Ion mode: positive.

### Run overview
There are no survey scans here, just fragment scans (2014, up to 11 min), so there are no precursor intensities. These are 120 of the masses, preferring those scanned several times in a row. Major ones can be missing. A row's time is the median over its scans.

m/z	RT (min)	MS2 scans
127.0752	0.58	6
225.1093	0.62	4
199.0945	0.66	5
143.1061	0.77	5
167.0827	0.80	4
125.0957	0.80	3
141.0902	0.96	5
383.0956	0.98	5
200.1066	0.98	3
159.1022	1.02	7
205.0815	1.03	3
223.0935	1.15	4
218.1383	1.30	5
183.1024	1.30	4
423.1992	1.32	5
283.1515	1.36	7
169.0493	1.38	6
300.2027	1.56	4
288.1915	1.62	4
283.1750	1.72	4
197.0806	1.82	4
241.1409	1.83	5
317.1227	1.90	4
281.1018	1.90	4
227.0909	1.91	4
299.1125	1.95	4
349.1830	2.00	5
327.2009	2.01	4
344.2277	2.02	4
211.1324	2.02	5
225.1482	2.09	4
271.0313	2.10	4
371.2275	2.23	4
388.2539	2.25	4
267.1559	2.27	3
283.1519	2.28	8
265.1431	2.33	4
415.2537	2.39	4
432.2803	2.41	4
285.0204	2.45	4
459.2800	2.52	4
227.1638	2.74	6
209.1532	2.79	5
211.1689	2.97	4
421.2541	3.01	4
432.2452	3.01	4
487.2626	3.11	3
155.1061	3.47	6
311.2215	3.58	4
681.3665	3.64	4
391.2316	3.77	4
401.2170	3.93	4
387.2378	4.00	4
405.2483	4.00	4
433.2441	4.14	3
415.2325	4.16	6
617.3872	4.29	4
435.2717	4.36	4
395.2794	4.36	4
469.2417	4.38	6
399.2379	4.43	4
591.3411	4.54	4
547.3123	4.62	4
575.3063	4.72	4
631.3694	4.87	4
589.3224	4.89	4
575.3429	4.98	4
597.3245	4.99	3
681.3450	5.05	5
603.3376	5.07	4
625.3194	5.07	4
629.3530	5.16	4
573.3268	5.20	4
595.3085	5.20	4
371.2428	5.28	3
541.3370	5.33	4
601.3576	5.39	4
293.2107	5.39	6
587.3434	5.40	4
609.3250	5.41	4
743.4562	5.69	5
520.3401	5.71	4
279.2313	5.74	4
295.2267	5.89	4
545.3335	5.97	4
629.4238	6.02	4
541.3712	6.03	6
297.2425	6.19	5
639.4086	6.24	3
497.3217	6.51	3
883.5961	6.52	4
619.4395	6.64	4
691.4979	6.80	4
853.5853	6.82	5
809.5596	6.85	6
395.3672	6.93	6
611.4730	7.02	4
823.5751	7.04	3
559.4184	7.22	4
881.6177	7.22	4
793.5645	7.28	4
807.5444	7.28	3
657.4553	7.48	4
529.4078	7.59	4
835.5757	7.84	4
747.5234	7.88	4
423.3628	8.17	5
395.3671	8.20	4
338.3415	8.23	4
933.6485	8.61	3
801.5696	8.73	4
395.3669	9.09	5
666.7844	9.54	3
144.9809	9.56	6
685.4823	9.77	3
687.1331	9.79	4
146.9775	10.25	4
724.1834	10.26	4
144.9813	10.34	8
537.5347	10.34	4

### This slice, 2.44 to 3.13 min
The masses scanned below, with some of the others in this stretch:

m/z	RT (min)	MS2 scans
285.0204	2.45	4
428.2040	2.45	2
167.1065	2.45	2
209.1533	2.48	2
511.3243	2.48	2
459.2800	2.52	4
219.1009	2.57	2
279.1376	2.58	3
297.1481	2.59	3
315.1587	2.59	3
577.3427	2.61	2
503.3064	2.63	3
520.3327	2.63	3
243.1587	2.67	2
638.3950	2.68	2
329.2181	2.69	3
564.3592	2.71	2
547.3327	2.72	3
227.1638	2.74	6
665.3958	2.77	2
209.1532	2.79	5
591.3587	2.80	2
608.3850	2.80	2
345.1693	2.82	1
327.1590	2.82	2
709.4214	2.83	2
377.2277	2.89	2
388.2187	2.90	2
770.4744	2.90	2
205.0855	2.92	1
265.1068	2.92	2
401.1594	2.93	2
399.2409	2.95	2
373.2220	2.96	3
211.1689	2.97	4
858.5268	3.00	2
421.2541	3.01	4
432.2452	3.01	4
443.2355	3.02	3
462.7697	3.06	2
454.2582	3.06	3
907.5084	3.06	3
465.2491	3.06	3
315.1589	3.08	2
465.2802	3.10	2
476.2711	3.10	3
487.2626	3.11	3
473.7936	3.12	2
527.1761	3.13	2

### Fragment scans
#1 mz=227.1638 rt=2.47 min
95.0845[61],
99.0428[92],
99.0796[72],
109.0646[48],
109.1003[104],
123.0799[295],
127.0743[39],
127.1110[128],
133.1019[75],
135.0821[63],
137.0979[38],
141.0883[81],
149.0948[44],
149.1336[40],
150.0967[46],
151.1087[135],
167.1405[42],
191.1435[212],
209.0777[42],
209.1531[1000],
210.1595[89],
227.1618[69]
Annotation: Likely formula C13H22O3 ([M+H]+, ion C13H23O3+).
Assigned peaks:
  95.0845: C7H11+ (C6H12O3 lost)
  99.0428: C5H7O2+ (C8H16O lost)
  99.0796: C6H11O+ (C7H12O2 lost)
  109.0646: C7H9O+ (C6H14O2 lost)
  109.1003: C8H13+ (C5H10O3 lost)
  123.0799: C8H11O+ (C5H12O2 lost)
  127.1110: C8H15O+ (C5H8O2 lost)
  149.0948: C10H13O+
  209.1531: C13H21O2+ (H2O lost)
  227.1618: C13H23O3+ (precursor)

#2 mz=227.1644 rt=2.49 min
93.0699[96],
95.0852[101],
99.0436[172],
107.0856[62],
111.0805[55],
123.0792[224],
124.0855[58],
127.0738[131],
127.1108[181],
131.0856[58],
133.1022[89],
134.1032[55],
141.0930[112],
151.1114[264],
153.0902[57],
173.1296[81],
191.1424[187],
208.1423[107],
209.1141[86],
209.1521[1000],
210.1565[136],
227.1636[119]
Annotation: The ion is C13H23O3+.
Assigned peaks:
  93.0699: C7H9+ (C6H14O3 lost)
  95.0852: C7H11+ (C6H12O3 lost)
  99.0436: C5H7O2+ (C8H16O lost)
  107.0856: C8H11+ (C5H12O3 lost)
  111.0805: C7H11O+ (C6H12O2 lost)
  123.0792: C8H11O+ (C5H12O2 lost)
  127.1108: C8H15O+ (C5H8O2 lost)
  131.0856: C10H11+
  151.1114: C10H15O+ (C3H8O2 lost)
  153.0902: C9H13O2+ (C4H10O lost)
  191.1424: C13H19O+ (2 H2O lost)
  209.1521: C13H21O2+ (H2O lost)
  227.1636: C13H23O3+ (precursor)

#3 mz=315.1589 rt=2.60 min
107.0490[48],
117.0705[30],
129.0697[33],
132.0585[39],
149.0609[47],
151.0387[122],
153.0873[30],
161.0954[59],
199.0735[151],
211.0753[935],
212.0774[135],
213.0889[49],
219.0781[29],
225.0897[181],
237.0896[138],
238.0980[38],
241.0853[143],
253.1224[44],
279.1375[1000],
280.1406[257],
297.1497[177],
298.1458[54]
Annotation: The ion is C19H23O4+.
Assigned peaks:
  107.0490: C7H7O+
  151.0387: C8H7O3+ (C11H16O lost)
  161.0954: C11H13O+ (C8H10O3 lost)
  211.0753: C14H11O2+ (C5H12O2 lost)
  225.0897: C15H13O2+ (C4H10O2 lost)
  237.0896: C16H13O2+
  241.0853: C15H13O3+ (C4H10O lost)
  253.1224: C17H17O2+ (C2H6O2 lost)
  279.1375: C19H19O2+ (2 H2O lost)

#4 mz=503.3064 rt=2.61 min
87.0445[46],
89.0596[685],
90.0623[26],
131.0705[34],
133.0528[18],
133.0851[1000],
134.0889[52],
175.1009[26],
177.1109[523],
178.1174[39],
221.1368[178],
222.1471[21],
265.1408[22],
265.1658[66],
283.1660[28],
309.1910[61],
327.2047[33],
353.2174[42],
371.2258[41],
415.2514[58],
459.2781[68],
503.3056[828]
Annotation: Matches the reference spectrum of undecaethylene glycol. Formula C22H46O12, ion [M+H]+, structure OCCOCCOCCOCCOCCOCCOCCOCCOCCOCCOCCO. A positional isomer or stereoisomer could give the same spectrum. (Organic oxygen compounds / Organooxygen compounds).
Assigned peaks:
  87.0445: C4H7O2+
  89.0596: C4H9O2+ (piece *CCOCCO)
  131.0705: C6H11O3+
  133.0851: C6H13O3+ (piece *CCOCCOCCO)
  177.1109: C8H17O4+ (piece *CCOCCOCCOCCO)
  221.1368: C10H21O5+ (piece *CCOCCOCCOCCOCCO)
  503.3056: C22H47O12+ (precursor)

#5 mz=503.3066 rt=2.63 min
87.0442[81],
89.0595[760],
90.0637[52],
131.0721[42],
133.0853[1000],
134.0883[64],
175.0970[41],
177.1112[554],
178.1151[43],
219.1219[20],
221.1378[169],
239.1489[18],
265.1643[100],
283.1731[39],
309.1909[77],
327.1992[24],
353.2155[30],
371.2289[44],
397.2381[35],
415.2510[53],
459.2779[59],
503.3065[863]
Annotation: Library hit: undecaethylene glycol; C22H46O12; [M+H]+; OCCOCCOCCOCCOCCOCCOCCOCCOCCOCCOCCO. Compound class: Organic oxygen compounds > Organooxygen compounds.
Assigned peaks:
  87.0442: C4H7O2+
  89.0595: C4H9O2+ (piece *CCOCCO)
  133.0853: C6H13O3+ (piece *CCOCCOCCO)
  177.1112: C8H17O4+ (piece *CCOCCOCCOCCO)
  221.1378: C10H21O5+ (piece *CCOCCOCCOCCOCCO)
  239.1489: C10H23O6+ (piece *OCCOCCOCCOCCOCCO)
  265.1643: C12H25O6+ (piece *CCOCCOCCOCCOCCOCCO)
  283.1731: C12H27O7+ (piece *OCCOCCOCCOCCOCCOCCO)
  327.1992: C14H31O8+ (piece *OCCOCCOCCOCCOCCOCCOCCO)
  503.3065: C22H47O12+ (precursor)

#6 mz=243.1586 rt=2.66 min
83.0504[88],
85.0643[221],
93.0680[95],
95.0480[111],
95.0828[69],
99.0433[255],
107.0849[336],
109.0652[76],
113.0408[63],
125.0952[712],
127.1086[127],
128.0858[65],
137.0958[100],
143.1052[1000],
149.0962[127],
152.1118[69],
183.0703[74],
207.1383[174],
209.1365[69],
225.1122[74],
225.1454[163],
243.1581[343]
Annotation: The ion is C13H23O4+.
Assigned peaks:
  85.0643: C5H9O+ (C8H14O3 lost)
  95.0480: C6H7O+ (C7H16O3 lost)
  99.0433: C5H7O2+ (C8H16O2 lost)
  107.0849: C8H11+ (C5H12O4 lost)
  109.0652: C7H9O+ (C6H14O3 lost)
  125.0952: C8H13O+ (C5H10O3 lost)
  137.0958: C9H13O+ (C4H10O3 lost)
  143.1052: C8H15O2+ (C5H8O2 lost)
  149.0962: C10H13O+
  243.1581: C13H23O4+ (precursor)

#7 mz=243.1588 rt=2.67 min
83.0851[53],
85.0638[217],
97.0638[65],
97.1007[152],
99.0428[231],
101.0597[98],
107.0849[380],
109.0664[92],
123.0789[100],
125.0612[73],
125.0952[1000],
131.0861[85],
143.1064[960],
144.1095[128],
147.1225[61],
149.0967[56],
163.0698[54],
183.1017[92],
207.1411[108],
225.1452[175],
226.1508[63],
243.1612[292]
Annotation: The ion is C13H23O4+.
Assigned peaks:
  83.0851: C6H11+ (C7H12O4 lost)
  85.0638: C5H9O+ (C8H14O3 lost)
  97.0638: C6H9O+ (C7H14O3 lost)
  97.1007: C7H13+ (C6H10O4 lost)
  99.0428: C5H7O2+ (C8H16O2 lost)
  101.0597: C5H9O2+ (C8H14O2 lost)
  107.0849: C8H11+ (C5H12O4 lost)
  125.0952: C8H13O+ (C5H10O3 lost)
  143.1064: C8H15O2+ (C5H8O2 lost)
  183.1017: C10H15O3+ (C3H8O lost)

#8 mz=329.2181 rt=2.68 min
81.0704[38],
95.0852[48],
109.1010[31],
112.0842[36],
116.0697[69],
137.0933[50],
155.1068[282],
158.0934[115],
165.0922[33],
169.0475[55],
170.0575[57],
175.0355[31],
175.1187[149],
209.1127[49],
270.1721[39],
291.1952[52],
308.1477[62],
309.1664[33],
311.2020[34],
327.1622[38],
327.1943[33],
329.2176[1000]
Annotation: The ion is C15H29N4O4+. Likely class: Carboxylic acids and derivatives.
Assigned peaks:
  81.0704: C6H9+
  95.0852: C7H11+
  109.1010: C8H13+
  116.0697: C5H10NO2+
  137.0933: C7H11N3+•
  155.1068: C9H15O2+ (C6H14N4O2 lost)
  169.0475: C6H7N3O3+•
  175.1187: C6H15N4O2+ (C9H14O2 lost)
  329.2176: C15H29N4O4+ (precursor)

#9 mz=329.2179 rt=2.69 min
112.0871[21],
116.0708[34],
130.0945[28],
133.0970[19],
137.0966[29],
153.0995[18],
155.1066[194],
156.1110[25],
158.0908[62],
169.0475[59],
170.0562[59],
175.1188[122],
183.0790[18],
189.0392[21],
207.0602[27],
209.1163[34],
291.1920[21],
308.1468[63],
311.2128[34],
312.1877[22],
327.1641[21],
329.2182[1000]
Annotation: The ion is C15H29N4O4+. Likely class: Carboxylic acids and derivatives.
Assigned peaks:
  112.0871: C5H10N3+
  116.0708: C5H10NO2+
  133.0970: C5H13N2O2+ (C10H16N2O2 lost)
  155.1066: C9H15O2+ (C6H14N4O2 lost)
  158.0908: C6H12N3O2+ (C9H17NO2 lost)
  169.0475: C6H7N3O3+•
  170.0562: C6H8N3O3+ (C9H21NO lost)
  175.1188: C6H15N4O2+ (C9H14O2 lost)
  209.1163: C12H17O3+ (C3H12N4O lost)
  329.2182: C15H29N4O4+ (precursor)

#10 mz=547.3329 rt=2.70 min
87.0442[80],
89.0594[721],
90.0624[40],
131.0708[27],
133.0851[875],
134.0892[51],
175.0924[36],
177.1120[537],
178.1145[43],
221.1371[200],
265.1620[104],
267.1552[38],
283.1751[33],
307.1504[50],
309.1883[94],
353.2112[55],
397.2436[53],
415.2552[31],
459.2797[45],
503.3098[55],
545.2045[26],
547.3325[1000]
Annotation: The ion is C24H51O13+. Likely class: Organooxygen compounds.
Assigned peaks:
  87.0442: C4H7O2+
  89.0594: C4H9O2+
  133.0851: C6H13O3+
  177.1120: C8H17O4+
  221.1371: C10H21O5+
  309.1883: C14H29O7+
  459.2797: C20H43O11+ (C4H8O2 lost)
  547.3325: C24H51O13+ (precursor)

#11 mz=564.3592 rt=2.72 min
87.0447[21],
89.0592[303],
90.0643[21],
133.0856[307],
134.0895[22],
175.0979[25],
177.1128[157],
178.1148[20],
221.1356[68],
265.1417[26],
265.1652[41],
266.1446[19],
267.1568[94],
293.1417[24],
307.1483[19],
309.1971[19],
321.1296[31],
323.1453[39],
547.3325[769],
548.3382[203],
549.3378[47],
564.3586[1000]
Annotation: C24H50O13, seen as [M+NH4]+; assigned to dodecaethylene glycol, OCCOCCOCCOCCOCCOCCOCCOCCOCCOCCOCCOCCO. Likely class: Organooxygen compounds.
Assigned peaks:
  89.0592: C4H9O2+ (piece *CCOCCO)
  133.0856: C6H13O3+ (piece *CCOCCOCCO)
  547.3325: C24H51O13+ (NH3 lost)
  564.3586: C24H54NO13+ (precursor)
Possible structures for C24H50O13 [M+NH4]+ (probability):
  dodecaethylene glycol, OCCOCCOCCOCCOCCOCCOCCOCCOCCOCCOCCOCCO, p=0.94
  not listed, p=0.06

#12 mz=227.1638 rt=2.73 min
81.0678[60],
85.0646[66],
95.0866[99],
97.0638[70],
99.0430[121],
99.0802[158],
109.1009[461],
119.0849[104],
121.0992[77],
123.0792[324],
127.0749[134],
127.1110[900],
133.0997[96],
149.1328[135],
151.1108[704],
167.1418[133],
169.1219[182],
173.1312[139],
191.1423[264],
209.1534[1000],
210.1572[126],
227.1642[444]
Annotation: Likely formula C13H22O3 ([M+H]+, ion C13H23O3+).
Assigned peaks:
  85.0646: C5H9O+ (C8H14O2 lost)
  97.0638: C6H9O+ (C7H14O2 lost)
  99.0430: C5H7O2+ (C8H16O lost)
  99.0802: C6H11O+ (C7H12O2 lost)
  109.1009: C8H13+ (C5H10O3 lost)
  119.0849: C9H11+
  123.0792: C8H11O+ (C5H12O2 lost)
  127.0749: C7H11O2+ (C6H12O lost)
  127.1110: C8H15O+ (C5H8O2 lost)
  133.0997: C10H13+
  149.1328: C11H17+ (C2H6O3 lost)
  151.1108: C10H15O+ (C3H8O2 lost)
  167.1418: C11H19O+ (C2H4O2 lost)
  169.1219: C10H17O2+ (C3H6O lost)
  173.1312: C13H17+ (3 H2O lost)
  191.1423: C13H19O+ (2 H2O lost)
  209.1534: C13H21O2+ (H2O lost)
  227.1642: C13H23O3+ (precursor)
Possible structures for C13H22O3 [M+H]+ (probability):
  6,6-dimethyl-2,5,10-undecanetrione, CC(=O)CCCC(C)(C)C(=O)CCC(C)=O, p=0.19
  not listed, p=0.81

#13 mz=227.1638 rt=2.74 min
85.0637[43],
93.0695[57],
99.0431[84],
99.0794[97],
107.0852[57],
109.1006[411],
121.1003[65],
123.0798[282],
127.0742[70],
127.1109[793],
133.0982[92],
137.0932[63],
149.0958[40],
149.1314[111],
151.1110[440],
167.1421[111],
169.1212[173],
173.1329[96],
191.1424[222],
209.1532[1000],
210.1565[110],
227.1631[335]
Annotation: Likely formula C13H22O3 ([M+H]+, ion C13H23O3+).
Assigned peaks:
  85.0637: C5H9O+ (C8H14O2 lost)
  93.0695: C7H9+ (C6H14O3 lost)
  99.0431: C5H7O2+ (C8H16O lost)
  99.0794: C6H11O+ (C7H12O2 lost)
  107.0852: C8H11+ (C5H12O3 lost)
  109.1006: C8H13+ (C5H10O3 lost)
  121.1003: C9H13+ (C4H10O3 lost)
  123.0798: C8H11O+ (C5H12O2 lost)
  127.0742: C7H11O2+ (C6H12O lost)
  127.1109: C8H15O+ (C5H8O2 lost)
  149.0958: C10H13O+
  149.1314: C11H17+ (C2H6O3 lost)
  151.1110: C10H15O+ (C3H8O2 lost)
  167.1421: C11H19O+ (C2H4O2 lost)
  169.1212: C10H17O2+ (C3H6O lost)
  191.1424: C13H19O+ (2 H2O lost)
  209.1532: C13H21O2+ (H2O lost)
  227.1631: C13H23O3+ (precursor)
Possible structures for C13H22O3 [M+H]+ (probability):
  6,6-dimethyl-2,5,10-undecanetrione, CC(=O)CCCC(C)(C)C(=O)CCC(C)=O, p=0.19
  not listed, p=0.81

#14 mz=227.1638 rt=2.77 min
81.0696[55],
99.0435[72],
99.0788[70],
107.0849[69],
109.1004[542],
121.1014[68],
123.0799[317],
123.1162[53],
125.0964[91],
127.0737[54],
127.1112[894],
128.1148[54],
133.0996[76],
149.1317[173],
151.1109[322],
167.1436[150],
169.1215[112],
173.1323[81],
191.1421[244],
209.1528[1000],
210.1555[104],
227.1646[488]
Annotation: Likely formula C13H22O3 ([M+H]+, ion C13H23O3+).
Assigned peaks:
  81.0696: C6H9+ (C7H14O3 lost)
  99.0435: C5H7O2+ (C8H16O lost)
  107.0849: C8H11+ (C5H12O3 lost)
  109.1004: C8H13+ (C5H10O3 lost)
  121.1014: C9H13+ (C4H10O3 lost)
  123.0799: C8H11O+ (C5H12O2 lost)
  123.1162: C9H15+ (C4H8O3 lost)
  125.0964: C8H13O+ (C5H10O2 lost)
  127.1112: C8H15O+ (C5H8O2 lost)
  149.1317: C11H17+ (C2H6O3 lost)
  151.1109: C10H15O+ (C3H8O2 lost)
  169.1215: C10H17O2+ (C3H6O lost)
  173.1323: C13H17+ (3 H2O lost)
  191.1421: C13H19O+ (2 H2O lost)
  209.1528: C13H21O2+ (H2O lost)
  227.1646: C13H23O3+ (precursor)
Possible structures for C13H22O3 [M+H]+ (probability):
  6,6-dimethyl-2,5,10-undecanetrione, CC(=O)CCCC(C)(C)C(=O)CCC(C)=O, p=0.19
  not listed, p=0.81

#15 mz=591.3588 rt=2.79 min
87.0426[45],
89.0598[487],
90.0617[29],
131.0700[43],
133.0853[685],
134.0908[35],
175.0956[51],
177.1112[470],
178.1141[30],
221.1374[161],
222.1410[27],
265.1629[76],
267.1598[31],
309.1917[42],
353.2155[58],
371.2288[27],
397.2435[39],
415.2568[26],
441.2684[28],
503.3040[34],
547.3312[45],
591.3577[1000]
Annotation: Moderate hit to HO-PEG13-OH, OCCOCCOCCOCCOCCOCCOCCOCCOCCOCCOCCOCCOCCO; C26H54O14 as [M+H]+. The formula is firmer than the structure.
Assigned peaks:
  89.0598: C4H9O2+
  131.0700: C6H11O3+
  133.0853: C6H13O3+
  175.0956: C8H15O4+
  177.1112: C8H17O4+
  221.1374: C10H21O5+
  265.1629: C12H25O6+
  591.3577: C26H55O14+ (precursor)

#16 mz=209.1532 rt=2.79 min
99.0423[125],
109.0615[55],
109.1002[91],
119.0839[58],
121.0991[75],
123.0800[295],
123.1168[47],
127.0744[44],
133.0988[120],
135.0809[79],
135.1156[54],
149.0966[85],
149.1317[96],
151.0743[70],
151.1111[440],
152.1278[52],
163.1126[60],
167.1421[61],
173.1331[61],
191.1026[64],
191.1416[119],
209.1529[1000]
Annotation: This mass peaks at the same time as that of scan 1, and the two masses fit one molecule, C13H22O3, as [M+H]+ there and [M+H-H2O]+ here. That would make the ion C13H21O2+.
Assigned peaks:
  109.1002: C8H13+ (C5H8O2 lost)
  123.0800: C8H11O+ (C5H10O lost)
  123.1168: C9H15+ (C4H6O2 lost)
  127.0744: C7H11O2+ (C6H10 lost)
  135.0809: C9H11O+ (C4H10O lost)
  135.1156: C10H15+ (C3H6O2 lost)
  149.1317: C11H17+ (C2H4O2 lost)
  151.0743: C9H11O2+ (C4H10 lost)
  151.1111: C10H15O+ (C3H6O lost)
  167.1421: C11H19O+ (C2H2O lost)
  191.1416: C13H19O+ (H2O lost)
  209.1529: C13H21O2+ (precursor)
Possible structures for C13H20O2 [M+H]+ (probability):
  CC(=O)C=CC12OC1(C)CCCC2(C)C, p=0.09
  3,3,5-trimethyl-4-[(E)-3-oxobut-1-enyl]cyclohexan-1-one, CC(=O)C=CC1C(C)CC(=O)CC1(C)C, p=0.03
  not listed, p=0.88

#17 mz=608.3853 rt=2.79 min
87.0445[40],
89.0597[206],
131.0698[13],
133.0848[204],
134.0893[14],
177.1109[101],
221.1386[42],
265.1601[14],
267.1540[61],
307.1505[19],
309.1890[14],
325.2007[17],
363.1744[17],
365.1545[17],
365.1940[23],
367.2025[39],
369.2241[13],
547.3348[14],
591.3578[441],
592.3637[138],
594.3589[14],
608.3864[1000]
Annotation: Appears at about the same time as scan 15, and together they fit one molecule, C26H54O14, as [M+H]+ there and [M+NH4]+ here. [M+NH4]+ of C26H54O14, probably HO-PEG13-OH, OCCOCCOCCOCCOCCOCCOCCOCCOCCOCCOCCOCCOCCO. Likely class: Organooxygen compounds.
Assigned peaks:
  87.0445: C4H7O2+
  89.0597: C4H9O2+ (piece *CCOCCO)
  133.0848: C6H13O3+ (piece *CCOCCOCCO)
  177.1109: C8H17O4+ (piece *CCOCCOCCOCCO)
  591.3578: C26H55O14+ (NH3 lost)
  608.3864: C26H58NO14+ (precursor)
Possible structures for C26H54O14 [M+NH4]+ (probability):
  HO-PEG13-OH, OCCOCCOCCOCCOCCOCCOCCOCCOCCOCCOCCOCCOCCO, p=0.85
  not listed, p=0.15

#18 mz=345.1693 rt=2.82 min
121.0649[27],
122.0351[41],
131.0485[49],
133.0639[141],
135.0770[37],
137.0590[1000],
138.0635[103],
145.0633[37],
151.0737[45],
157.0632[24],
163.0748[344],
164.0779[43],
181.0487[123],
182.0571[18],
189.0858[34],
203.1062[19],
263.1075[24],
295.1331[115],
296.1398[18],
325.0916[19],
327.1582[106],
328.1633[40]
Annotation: Level 2: Secoisolariciresinol | C20H26O6 | [M+H-H2O]+ | COc1cc(CC(CO)C(CO)Cc2ccc(O)c(OC)c2)ccc1O. Compound class: Lignans, neolignans and related compounds / Dibenzylbutane lignans.
Assigned peaks:
  121.0649: C8H9O+
  131.0485: C9H7O+
  133.0639: C9H9O+
  137.0590: C8H9O2+ (piece *Cc1ccc(O)c(OC)c1)
  145.0633: C10H9O+
  157.0632: C11H9O+ (C9H16O4 lost)
  163.0748: C10H11O2+ (C10H14O3 lost)
  203.1062: C13H15O2+ (C7H10O3 lost)
  327.1582: C20H23O4+ (H2O lost)

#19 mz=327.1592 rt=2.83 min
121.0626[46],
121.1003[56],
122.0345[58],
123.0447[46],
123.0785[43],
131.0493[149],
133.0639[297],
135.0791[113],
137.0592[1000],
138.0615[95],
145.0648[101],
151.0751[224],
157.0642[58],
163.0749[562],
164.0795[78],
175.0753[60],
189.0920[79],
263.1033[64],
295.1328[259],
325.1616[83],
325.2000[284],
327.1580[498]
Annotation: Comes out with scan 18, and the two masses fit one molecule, C20H26O6, as [M+H-H2O]+ there and [M+H-2H2O]+ here. The ion is then C20H23O4+.
Assigned peaks:
  121.1003: C9H13+
  131.0493: C9H7O+ (C11H16O3 lost)
  133.0639: C9H9O+ (C11H14O3 lost)
  135.0791: C9H11O+ (C11H12O3 lost)
  137.0592: C8H9O2+ (C12H14O2 lost)
  145.0648: C10H9O+ (C10H14O3 lost)
  151.0751: C9H11O2+ (C11H12O2 lost)
  157.0642: C11H9O+ (C9H14O3 lost)
  163.0749: C10H11O2+ (C10H12O2 lost)
  175.0753: C11H11O2+ (C9H12O2 lost)
  295.1328: C19H19O3+ (CH4O lost)
  327.1580: C20H23O4+ (precursor)

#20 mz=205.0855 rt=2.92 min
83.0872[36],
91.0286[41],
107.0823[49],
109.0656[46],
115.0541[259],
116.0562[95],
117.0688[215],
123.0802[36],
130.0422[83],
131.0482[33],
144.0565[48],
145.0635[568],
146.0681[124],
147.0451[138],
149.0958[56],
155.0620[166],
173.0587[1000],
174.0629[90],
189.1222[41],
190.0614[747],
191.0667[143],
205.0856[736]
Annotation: The ion is C12H13O3+.
Assigned peaks:
  115.0541: C9H7+ (C3H6O3 lost)
  117.0688: C9H9+ (C3H4O3 lost)
  145.0635: C10H9O+ (C2H4O2 lost)
  149.0958: C10H13O+ (C2O2 lost)
  173.0587: C11H9O2+ (CH4O lost)
  190.0614: C11H10O3+•
  205.0856: C12H13O3+ (precursor)

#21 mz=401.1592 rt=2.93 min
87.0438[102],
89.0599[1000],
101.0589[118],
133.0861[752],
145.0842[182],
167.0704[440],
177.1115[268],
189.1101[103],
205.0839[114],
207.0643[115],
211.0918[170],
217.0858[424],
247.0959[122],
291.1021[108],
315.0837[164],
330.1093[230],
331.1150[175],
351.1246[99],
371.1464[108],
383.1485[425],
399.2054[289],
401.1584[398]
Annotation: The ion is C22H25O7+.
Assigned peaks:
  87.0438: C4H7O2+
  89.0599: C4H9O2+
  101.0589: C5H9O2+
  133.0861: C6H13O3+
  167.0704: C9H11O3+
  177.1115: C8H17O4+
  207.0643: C11H11O4+ (C11H14O3 lost)
  217.0858: C13H13O3+ (C9H12O4 lost)
  247.0959: C14H15O4+ (C8H10O3 lost)
  315.0837: C17H15O6+ (C5H10O lost)
  330.1093: C18H18O6+•
  331.1150: C18H19O6+ (C4H6O lost)
  371.1464: C21H23O6+ (CH2O lost)
  383.1485: C22H23O6+ (H2O lost)
  401.1584: C22H25O7+ (precursor)
Possible structures for C22H26O8 [M+H-H2O]+ (probability):
  syringaresinol, COc1cc(C2OCC3C(c4cc(OC)c(O)c(OC)c4)OCC23)cc(OC)c1O, p=0.13
  not listed, p=0.87

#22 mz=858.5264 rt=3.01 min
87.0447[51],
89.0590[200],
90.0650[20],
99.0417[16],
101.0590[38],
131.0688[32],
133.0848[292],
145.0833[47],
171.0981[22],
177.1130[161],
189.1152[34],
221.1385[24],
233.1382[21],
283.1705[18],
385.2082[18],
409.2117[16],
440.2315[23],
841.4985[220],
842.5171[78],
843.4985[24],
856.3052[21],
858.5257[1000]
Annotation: Tentative composition C37H80NO20+. A better scan would help confirm this.
Assigned peaks:
  89.0590: C4H9O2+
  101.0590: C5H9O2+
  131.0688: C6H11O3+
  133.0848: C6H13O3+
  233.1382: C11H21O5+
  841.4985: C37H77O20+ (NH3 lost)
  858.5257: C37H80NO20+ (precursor)
Possible structures for C37H76O20 [M+NH4]+ (probability):
  OCCOCCOCCOCCOCC(COCCOCCOCCOCCO)(COCCOCCOCCOCCO)COCCOCCOCCOCCO, p=0.27
  not listed, p=0.73

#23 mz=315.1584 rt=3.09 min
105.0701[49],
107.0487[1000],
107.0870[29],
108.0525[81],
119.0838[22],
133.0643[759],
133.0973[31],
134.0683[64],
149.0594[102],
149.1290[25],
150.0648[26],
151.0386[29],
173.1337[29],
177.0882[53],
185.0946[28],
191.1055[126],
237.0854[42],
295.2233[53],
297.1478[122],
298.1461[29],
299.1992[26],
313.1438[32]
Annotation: Formula C19H22O4, ion [M+H]+. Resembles Platyphyllonol (C(C(=O)CCc1ccc(O)cc1)C(O)CCc1ccc(O)cc1) but not peak for peak; possibly an isomer. Belongs to Phenylpropanoids and polyketides / Diarylheptanoids.
Assigned peaks:
  105.0701: C8H9+
  107.0487: C7H7O+
  133.0643: C9H9O+ (C10H14O3 lost)

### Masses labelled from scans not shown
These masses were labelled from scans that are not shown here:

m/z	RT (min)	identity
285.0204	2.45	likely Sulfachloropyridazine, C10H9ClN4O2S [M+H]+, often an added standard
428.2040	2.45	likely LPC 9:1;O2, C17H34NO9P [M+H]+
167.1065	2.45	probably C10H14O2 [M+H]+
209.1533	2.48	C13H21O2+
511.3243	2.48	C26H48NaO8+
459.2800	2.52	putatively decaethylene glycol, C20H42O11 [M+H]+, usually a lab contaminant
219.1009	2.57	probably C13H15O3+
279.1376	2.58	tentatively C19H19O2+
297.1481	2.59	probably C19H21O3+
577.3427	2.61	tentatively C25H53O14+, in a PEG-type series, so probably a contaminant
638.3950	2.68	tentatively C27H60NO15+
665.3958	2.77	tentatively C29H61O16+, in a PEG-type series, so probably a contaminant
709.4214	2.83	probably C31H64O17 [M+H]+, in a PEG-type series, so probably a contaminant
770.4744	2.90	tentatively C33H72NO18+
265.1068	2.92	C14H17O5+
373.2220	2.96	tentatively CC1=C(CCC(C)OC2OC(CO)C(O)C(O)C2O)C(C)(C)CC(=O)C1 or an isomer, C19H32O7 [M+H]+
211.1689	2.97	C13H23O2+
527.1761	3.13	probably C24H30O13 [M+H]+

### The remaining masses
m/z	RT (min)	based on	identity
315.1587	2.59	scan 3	C19H23O4+
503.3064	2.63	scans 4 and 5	putatively undecaethylene glycol, C22H46O12 [M+H]+, usually a lab contaminant
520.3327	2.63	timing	probably [M+NH4]+ of the molecule that gives 503.3064 (putatively undecaethylene glycol), usually a lab contaminant
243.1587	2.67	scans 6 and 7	C13H23O4+
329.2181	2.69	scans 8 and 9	C15H29N4O4+
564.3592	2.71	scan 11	dodecaethylene glycol, C24H50O13 [M+NH4]+, usually a lab contaminant
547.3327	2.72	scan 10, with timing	probably [M+H]+ of the molecule that gives 564.3592 (dodecaethylene glycol), usually a lab contaminant
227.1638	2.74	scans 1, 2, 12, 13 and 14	probably C13H22O3 [M+H]+
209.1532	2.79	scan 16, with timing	probably [M+H-H2O]+ of the molecule that gives 227.1638 (C13H22O3)
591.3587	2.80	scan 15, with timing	probably [M+H]+ of the molecule that gives 608.3850 (likely HO-PEG13-OH), usually a lab contaminant
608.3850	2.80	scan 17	likely HO-PEG13-OH, C26H54O14 [M+NH4]+, usually a lab contaminant
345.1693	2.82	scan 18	putatively Secoisolariciresinol, C20H26O6 [M+H-H2O]+
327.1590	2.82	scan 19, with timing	probably [M+H-2H2O]+ of the molecule that gives 345.1693 (putatively Secoisolariciresinol)
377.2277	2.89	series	likely an ethoxylated polymer, in a series with steps of C2H4O
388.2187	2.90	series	likely an ethoxylated polymer, in a series with steps of C2H4O
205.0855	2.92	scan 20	C12H13O3+
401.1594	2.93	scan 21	C22H25O7+
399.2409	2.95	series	likely an ethoxylated polymer, in a series with steps of C2H4O
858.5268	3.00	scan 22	tentatively C37H80NO20+
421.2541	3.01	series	likely an ethoxylated polymer, in a series with steps of C2H4O
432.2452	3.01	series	likely an ethoxylated polymer, in a series with steps of C2H4O
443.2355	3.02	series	likely an ethoxylated polymer, in a series with steps of C2H4O
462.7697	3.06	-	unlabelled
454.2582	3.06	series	likely an ethoxylated polymer, in a series with steps of C2H4O
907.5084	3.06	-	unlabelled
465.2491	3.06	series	likely an ethoxylated polymer, in a series with steps of C2H4O
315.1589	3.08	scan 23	tentatively Platyphyllonol or an isomer, C19H22O4 [M+H]+
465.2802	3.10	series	likely an ethoxylated polymer, in a series with steps of C2H4O
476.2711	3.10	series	likely an ethoxylated polymer, in a series with steps of C2H4O
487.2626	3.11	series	likely an ethoxylated polymer, in a series with steps of C2H4O
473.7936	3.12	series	likely an ethoxylated polymer, in a series with steps of C2H4O

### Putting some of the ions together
- At 2.63 min, 2 masses probably come from one molecule, putatively undecaethylene glycol (C22H46O12), usually a lab contaminant: 503.3064 [M+H]+ and 520.3327 [M+NH4]+.
- At 2.71 min, 2 masses probably come from one molecule, dodecaethylene glycol (C24H50O13), usually a lab contaminant: 564.3592 [M+NH4]+ and 547.3327 [M+H]+.
- At 2.74 min, 2 masses probably come from one molecule, C13H22O3: 227.1638 [M+H]+ and 209.1532 [M+H-H2O]+.
- At 2.80 min, 2 masses probably come from one molecule, likely HO-PEG13-OH (C26H54O14), usually a lab contaminant: 608.3850 [M+NH4]+ and 591.3587 [M+H]+.
- At 2.82 min, 2 masses probably come from one molecule, putatively Secoisolariciresinol (C20H26O6): 345.1693 [M+H-H2O]+ and 327.1590 [M+H-2H2O]+.